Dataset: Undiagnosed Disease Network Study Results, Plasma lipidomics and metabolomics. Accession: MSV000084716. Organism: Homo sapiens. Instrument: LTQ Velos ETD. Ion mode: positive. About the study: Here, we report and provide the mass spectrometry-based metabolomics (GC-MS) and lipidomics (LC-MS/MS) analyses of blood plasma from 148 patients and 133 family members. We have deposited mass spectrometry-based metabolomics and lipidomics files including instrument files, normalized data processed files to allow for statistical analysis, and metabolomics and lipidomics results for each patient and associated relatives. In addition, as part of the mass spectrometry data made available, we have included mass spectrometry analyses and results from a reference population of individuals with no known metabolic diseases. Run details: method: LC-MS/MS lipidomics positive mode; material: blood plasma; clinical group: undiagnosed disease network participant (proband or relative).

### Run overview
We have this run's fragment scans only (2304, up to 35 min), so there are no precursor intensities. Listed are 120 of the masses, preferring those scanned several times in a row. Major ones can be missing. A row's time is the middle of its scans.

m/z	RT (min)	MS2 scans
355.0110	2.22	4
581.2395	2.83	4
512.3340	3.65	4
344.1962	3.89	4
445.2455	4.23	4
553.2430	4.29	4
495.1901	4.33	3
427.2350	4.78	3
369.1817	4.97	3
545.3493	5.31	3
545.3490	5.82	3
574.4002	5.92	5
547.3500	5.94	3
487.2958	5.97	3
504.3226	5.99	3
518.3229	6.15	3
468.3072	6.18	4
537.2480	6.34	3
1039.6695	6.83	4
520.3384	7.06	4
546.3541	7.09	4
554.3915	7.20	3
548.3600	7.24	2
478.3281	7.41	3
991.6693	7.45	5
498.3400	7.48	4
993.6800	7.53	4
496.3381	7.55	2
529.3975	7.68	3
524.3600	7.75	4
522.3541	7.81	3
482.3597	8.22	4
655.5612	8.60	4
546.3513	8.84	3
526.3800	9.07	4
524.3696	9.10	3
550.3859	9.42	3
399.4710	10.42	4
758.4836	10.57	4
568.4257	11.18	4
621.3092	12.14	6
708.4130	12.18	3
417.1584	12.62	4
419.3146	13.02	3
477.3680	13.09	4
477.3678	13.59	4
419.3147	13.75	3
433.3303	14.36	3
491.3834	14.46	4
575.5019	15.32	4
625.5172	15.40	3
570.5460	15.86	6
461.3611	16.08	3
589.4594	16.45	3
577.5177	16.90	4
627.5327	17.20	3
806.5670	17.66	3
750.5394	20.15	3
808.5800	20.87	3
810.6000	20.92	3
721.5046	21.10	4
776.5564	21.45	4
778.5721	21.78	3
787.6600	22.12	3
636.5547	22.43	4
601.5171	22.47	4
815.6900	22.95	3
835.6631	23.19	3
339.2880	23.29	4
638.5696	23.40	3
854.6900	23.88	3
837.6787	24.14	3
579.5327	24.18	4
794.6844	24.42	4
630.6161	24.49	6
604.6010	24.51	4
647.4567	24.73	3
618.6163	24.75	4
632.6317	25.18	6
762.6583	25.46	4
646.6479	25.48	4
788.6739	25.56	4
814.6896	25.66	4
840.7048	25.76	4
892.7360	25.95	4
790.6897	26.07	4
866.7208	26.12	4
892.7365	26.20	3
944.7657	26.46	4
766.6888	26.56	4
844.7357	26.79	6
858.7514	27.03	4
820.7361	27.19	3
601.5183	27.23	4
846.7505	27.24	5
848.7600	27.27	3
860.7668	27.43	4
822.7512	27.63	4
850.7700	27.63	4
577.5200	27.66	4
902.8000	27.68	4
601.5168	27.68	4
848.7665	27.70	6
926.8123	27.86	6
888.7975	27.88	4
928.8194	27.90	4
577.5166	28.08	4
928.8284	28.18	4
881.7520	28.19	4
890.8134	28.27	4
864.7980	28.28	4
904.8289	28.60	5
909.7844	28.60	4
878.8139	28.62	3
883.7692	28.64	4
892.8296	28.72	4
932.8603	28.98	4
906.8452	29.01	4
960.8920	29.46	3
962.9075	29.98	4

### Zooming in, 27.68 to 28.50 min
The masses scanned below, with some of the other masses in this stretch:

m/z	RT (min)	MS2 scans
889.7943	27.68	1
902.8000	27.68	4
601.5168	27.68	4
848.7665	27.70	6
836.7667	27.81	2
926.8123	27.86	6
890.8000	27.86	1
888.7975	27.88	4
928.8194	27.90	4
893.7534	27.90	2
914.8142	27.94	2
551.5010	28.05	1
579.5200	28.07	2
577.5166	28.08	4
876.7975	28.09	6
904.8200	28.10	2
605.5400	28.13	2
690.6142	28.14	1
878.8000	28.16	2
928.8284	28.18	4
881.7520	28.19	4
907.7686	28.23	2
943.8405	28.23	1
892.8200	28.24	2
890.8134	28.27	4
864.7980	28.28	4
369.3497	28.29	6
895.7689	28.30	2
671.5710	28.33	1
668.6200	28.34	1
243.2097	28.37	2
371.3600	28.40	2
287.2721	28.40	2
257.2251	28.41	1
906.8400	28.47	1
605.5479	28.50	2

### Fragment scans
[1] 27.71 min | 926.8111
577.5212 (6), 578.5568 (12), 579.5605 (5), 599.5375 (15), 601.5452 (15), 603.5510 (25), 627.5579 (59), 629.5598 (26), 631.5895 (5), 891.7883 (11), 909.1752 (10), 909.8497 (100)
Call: Tentative composition C59H108NO6+. A better scan would help confirm this.

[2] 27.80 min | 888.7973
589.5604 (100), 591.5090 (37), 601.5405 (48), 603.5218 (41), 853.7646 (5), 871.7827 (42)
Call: Tentative composition C56H106NO6+. A better scan would help confirm this.

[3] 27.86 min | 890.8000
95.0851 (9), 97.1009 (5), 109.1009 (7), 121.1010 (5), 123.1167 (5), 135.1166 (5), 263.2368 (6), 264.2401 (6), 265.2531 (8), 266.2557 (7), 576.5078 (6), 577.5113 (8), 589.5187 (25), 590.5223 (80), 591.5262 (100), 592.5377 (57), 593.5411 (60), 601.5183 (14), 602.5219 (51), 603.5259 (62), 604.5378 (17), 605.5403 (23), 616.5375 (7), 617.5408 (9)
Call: By mass alone: 121.1010 C9H13+, 109.1009 C8H13+, 95.0851 C7H11+. Formula: undetermined. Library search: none.

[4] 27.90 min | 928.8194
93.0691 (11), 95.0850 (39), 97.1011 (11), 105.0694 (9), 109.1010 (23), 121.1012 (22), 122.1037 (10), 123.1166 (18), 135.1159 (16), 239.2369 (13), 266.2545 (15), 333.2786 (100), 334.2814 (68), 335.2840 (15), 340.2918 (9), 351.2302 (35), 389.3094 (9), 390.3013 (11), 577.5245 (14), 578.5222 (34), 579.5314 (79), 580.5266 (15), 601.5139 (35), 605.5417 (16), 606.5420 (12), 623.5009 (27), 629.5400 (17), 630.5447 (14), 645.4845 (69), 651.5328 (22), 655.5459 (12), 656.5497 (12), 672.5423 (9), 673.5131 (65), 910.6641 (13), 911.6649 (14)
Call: Composition C59H108NO6+; not identified further. What was isolated is the M+2 isotope of that ion.

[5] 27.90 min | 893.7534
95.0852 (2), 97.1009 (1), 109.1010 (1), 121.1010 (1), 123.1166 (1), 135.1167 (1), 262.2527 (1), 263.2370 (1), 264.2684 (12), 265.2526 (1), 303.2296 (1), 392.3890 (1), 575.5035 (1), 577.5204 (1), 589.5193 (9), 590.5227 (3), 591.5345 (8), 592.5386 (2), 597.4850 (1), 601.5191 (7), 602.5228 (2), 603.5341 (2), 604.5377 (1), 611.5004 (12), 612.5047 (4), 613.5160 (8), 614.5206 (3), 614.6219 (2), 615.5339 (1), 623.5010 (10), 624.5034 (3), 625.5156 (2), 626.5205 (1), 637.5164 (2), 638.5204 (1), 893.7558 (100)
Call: Composition C56H102NaO6+; not identified further. Likely class: Glycerolipids.
Peak assignments:
893.7558 = C56H102NaO6+ precursor
637.5164 = C40H70NaO4+
623.5010 = C39H68NaO4+
603.5341 = C39H71O4+
601.5191 = C39H69O4+
591.5345 = C38H71O4+
589.5193 = C38H69O4+
577.5204 = C37H69O4+
575.5035 = C37H67O4+
303.2296 = C18H32NaO2+
265.2526 = C18H33O+
263.2370 = C18H31O+
135.1167 = C10H15+
123.1166 = C9H15+
121.1010 = C9H13+
109.1010 = C8H13+
97.1009 = C7H13+
95.0852 = C7H11+

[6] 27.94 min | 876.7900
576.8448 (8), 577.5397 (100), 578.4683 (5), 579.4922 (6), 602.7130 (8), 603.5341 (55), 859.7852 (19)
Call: Composition C55H104NO6+; not identified further. Likely class: Glycerolipids. What was isolated is the M+2 isotope of that ion.

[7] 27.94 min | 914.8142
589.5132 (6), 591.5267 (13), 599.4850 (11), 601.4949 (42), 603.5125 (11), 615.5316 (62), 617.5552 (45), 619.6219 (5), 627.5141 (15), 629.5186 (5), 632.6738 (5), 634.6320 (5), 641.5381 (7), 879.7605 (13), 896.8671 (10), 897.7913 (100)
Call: Composition C58H108NO6+; not identified further. Likely class: Glycerolipids.
Peak assignments:
897.7913 = C58H105O6+ loss of NH3
615.5316 = C40H71O4+

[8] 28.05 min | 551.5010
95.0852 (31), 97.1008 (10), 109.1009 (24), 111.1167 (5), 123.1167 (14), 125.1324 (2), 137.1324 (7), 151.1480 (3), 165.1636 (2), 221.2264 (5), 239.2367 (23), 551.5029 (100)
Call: Composition C35H67O4+; not identified further. Likely class: Glycerolipids.
Peak assignments:
551.5029 = C35H67O4+ precursor
239.2367 = C16H31O+
221.2264 = C16H29+
165.1636 = C12H21+
151.1480 = C11H19+
137.1324 = C10H17+
125.1324 = C9H17+
123.1167 = C9H15+
111.1167 = C8H15+
109.1009 = C8H13+
97.1008 = C7H13+
95.0852 = C7H11+

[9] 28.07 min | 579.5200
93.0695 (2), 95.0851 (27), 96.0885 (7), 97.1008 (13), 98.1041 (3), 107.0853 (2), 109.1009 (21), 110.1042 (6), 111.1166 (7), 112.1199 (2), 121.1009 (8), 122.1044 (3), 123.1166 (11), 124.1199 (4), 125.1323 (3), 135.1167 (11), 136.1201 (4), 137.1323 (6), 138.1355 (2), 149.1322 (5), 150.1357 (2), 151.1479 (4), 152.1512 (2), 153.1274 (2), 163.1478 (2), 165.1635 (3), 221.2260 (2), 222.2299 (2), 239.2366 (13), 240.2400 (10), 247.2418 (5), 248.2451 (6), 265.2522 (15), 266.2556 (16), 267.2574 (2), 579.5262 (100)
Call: By mass alone: 165.1635 C12H21+, 163.1478 C12H19+, 153.1274 C10H17O+, 151.1479 C11H19+, 149.1322 C11H17+, 137.1323 C10H17+, 135.1167 C10H15+, 125.1323 C9H17+, 123.1166 C9H15+, 121.1009 C9H13+, 111.1166 C8H15+, 109.1009 C8H13+, 107.0853 C8H11+, 97.1008 C7H13+, 95.0851 C7H11+, 93.0695 C7H9+. Formula: undetermined. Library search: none.

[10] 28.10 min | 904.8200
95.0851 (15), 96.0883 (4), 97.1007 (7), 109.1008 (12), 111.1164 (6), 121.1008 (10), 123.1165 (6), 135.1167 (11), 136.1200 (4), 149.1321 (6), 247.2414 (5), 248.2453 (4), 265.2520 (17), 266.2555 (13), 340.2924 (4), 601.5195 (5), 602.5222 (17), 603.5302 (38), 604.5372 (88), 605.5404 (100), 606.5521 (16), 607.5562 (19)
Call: Composition C57H108NO6+; not identified further. What was isolated is the M+2 isotope of that ion.

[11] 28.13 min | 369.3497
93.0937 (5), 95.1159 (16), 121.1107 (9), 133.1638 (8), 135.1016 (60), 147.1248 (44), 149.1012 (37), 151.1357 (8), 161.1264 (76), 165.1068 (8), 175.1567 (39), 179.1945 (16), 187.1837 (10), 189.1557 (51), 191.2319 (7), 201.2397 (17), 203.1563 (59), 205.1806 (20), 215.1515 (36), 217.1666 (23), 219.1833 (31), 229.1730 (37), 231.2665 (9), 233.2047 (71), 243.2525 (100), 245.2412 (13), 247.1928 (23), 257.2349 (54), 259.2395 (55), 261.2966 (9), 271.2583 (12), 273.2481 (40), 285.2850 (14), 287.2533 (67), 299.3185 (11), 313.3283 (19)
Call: Tentative composition C27H45+. A better scan would help confirm this. Much of the strong signal is not assigned to this ion.

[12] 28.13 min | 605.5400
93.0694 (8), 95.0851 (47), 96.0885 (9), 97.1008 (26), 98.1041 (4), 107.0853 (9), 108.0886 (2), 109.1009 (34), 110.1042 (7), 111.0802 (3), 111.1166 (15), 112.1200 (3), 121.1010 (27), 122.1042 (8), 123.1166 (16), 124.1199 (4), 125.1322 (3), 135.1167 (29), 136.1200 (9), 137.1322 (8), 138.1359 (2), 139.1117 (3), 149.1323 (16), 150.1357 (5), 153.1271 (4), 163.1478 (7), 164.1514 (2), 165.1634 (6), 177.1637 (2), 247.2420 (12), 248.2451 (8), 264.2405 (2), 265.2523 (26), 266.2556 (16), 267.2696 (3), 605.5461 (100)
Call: Tentative composition C39H71O4+.

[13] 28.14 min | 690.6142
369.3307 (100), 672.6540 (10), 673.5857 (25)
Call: Tentative composition C47H80NO2+. A better scan would help confirm this. Much of the strong signal is not assigned to this ion.

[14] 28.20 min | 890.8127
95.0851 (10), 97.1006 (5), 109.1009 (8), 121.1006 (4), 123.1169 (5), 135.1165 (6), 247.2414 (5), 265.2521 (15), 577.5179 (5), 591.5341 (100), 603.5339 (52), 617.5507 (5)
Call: triacylglycerol; TG 53:2; C56H104O6; [M+NH4]+.
Peak assignments:
617.5507 = C40H73O4+
603.5339 = C39H71O4+
591.5341 = C38H71O4+
577.5179 = C37H69O4+
265.2521 = C18H33O+
247.2414 = C18H31+
135.1165 = C10H15+
123.1169 = C9H15+
121.1006 = C9H13+
109.1009 = C8H13+
97.1006 = C7H13+
95.0851 = C7H11+

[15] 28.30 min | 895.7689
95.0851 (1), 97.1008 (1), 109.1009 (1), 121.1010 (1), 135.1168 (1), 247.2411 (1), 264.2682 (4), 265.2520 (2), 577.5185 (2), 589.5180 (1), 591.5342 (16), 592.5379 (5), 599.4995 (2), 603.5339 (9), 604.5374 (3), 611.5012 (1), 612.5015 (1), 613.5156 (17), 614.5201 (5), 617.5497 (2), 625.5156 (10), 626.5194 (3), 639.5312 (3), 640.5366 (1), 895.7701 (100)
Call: Appears at about the same time as scan 14, and together they fit one molecule, C56H104O6, as [M+NH4]+ there and [M+Na]+ here. That would make the ion C56H104NaO6+.
Peak assignments:
895.7701 = C56H104NaO6+ precursor
639.5312 = C40H72NaO4+
625.5156 = C39H70NaO4+
617.5497 = C40H73O4+
611.5012 = C38H68NaO4+
599.4995 = C37H68NaO4+
591.5342 = C38H71O4+
577.5185 = C37H69O4+
265.2520 = C18H33O+
247.2411 = C18H31+
135.1168 = C10H15+
121.1010 = C9H13+
109.1009 = C8H13+
97.1008 = C7H13+
95.0851 = C7H11+

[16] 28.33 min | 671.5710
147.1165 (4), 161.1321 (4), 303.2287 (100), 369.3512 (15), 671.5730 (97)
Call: Tentative: CE 18:2 (C45H76O2, [M+Na]+). Class: cholesteryl ester.
Peak assignments:
671.5730 = C45H76NaO2+ precursor
369.3512 = C27H45+
303.2287 = C18H32NaO2+
161.1321 = C12H17+

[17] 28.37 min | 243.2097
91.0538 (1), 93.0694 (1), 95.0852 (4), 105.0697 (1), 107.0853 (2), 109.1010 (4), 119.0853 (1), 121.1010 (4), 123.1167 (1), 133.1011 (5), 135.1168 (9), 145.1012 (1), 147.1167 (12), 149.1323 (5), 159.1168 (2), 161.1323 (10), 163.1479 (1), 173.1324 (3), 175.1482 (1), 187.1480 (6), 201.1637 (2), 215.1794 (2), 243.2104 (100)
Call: Composition C18H27+; not identified further.
Peak assignments:
243.2104 = C18H27+ precursor
215.1794 = C16H23+ loss of C2H4
201.1637 = C15H21+ loss of C3H6
187.1480 = C14H19+ loss of C4H8
175.1482 = C13H19+ loss of C5H8
173.1324 = C13H17+ loss of C5H10
163.1479 = C12H19+ loss of C6H8
161.1323 = C12H17+ loss of C6H10
159.1168 = C12H15+ loss of C6H12
149.1323 = C11H17+ loss of C7H10
147.1167 = C11H15+ loss of C7H12
145.1012 = C11H13+ loss of C7H14
135.1168 = C10H15+ loss of C8H12
133.1011 = C10H13+ loss of C8H14
123.1167 = C9H15+ loss of C9H12
121.1010 = C9H13+ loss of C9H14
119.0853 = C9H11+ loss of C9H16
109.1010 = C8H13+ loss of C10H14
107.0853 = C8H11+ loss of C10H16
105.0697 = C8H9+ loss of C10H18
95.0852 = C7H11+ loss of C11H16
93.0694 = C7H9+ loss of C11H18
91.0538 = C7H7+ loss of C11H20

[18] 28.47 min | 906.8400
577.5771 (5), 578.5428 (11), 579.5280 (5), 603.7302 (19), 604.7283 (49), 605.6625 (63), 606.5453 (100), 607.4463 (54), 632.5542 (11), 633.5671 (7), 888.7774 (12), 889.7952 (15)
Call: Tentative composition C57H110NO6+. What was isolated is the M+2 isotope of that ion.

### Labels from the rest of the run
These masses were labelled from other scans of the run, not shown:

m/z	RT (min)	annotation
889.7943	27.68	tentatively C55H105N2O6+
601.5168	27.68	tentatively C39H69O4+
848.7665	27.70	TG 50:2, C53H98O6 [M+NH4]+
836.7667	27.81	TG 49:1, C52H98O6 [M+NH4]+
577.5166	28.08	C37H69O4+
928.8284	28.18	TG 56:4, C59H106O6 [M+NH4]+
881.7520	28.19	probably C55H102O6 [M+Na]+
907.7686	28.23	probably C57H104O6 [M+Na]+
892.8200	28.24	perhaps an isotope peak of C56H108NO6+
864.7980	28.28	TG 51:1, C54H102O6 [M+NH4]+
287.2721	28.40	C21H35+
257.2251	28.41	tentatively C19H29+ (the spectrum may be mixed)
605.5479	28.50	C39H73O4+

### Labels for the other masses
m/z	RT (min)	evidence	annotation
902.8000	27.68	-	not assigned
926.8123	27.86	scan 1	tentatively C59H108NO6+
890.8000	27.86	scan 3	not assigned
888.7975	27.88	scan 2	tentatively C56H106NO6+
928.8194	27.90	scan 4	perhaps an isotope peak of C59H108NO6+
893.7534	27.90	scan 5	C56H102NaO6+
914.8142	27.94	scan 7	C58H108NO6+
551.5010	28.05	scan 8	C35H67O4+
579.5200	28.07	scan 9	not assigned
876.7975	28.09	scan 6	perhaps an isotope peak of C55H104NO6+
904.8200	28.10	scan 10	perhaps an isotope peak of C57H108NO6+
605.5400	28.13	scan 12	perhaps an isotope peak of C39H71O4+
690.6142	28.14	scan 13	tentatively C47H80NO2+ (the spectrum may be mixed)
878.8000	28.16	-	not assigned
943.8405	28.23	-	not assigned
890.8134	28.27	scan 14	TG 53:2, C56H104O6 [M+NH4]+
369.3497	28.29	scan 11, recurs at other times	tentatively C27H45+ (the spectrum may be mixed) (perhaps background, or a peak's tail)
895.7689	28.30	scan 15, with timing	probably [M+Na]+ of the molecule that gives 890.8134 (TG 53:2)
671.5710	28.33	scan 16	tentatively CE 18:2 or an isomer, C45H76O2 [M+Na]+
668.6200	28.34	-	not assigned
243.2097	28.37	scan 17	C18H27+
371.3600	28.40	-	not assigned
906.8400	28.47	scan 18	perhaps an isotope peak of C57H110NO6+

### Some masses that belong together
- At 28.27 min, 2 masses probably come from one molecule, TG 53:2 (C56H104O6): 890.8134 [M+NH4]+ and 895.7689 [M+Na]+.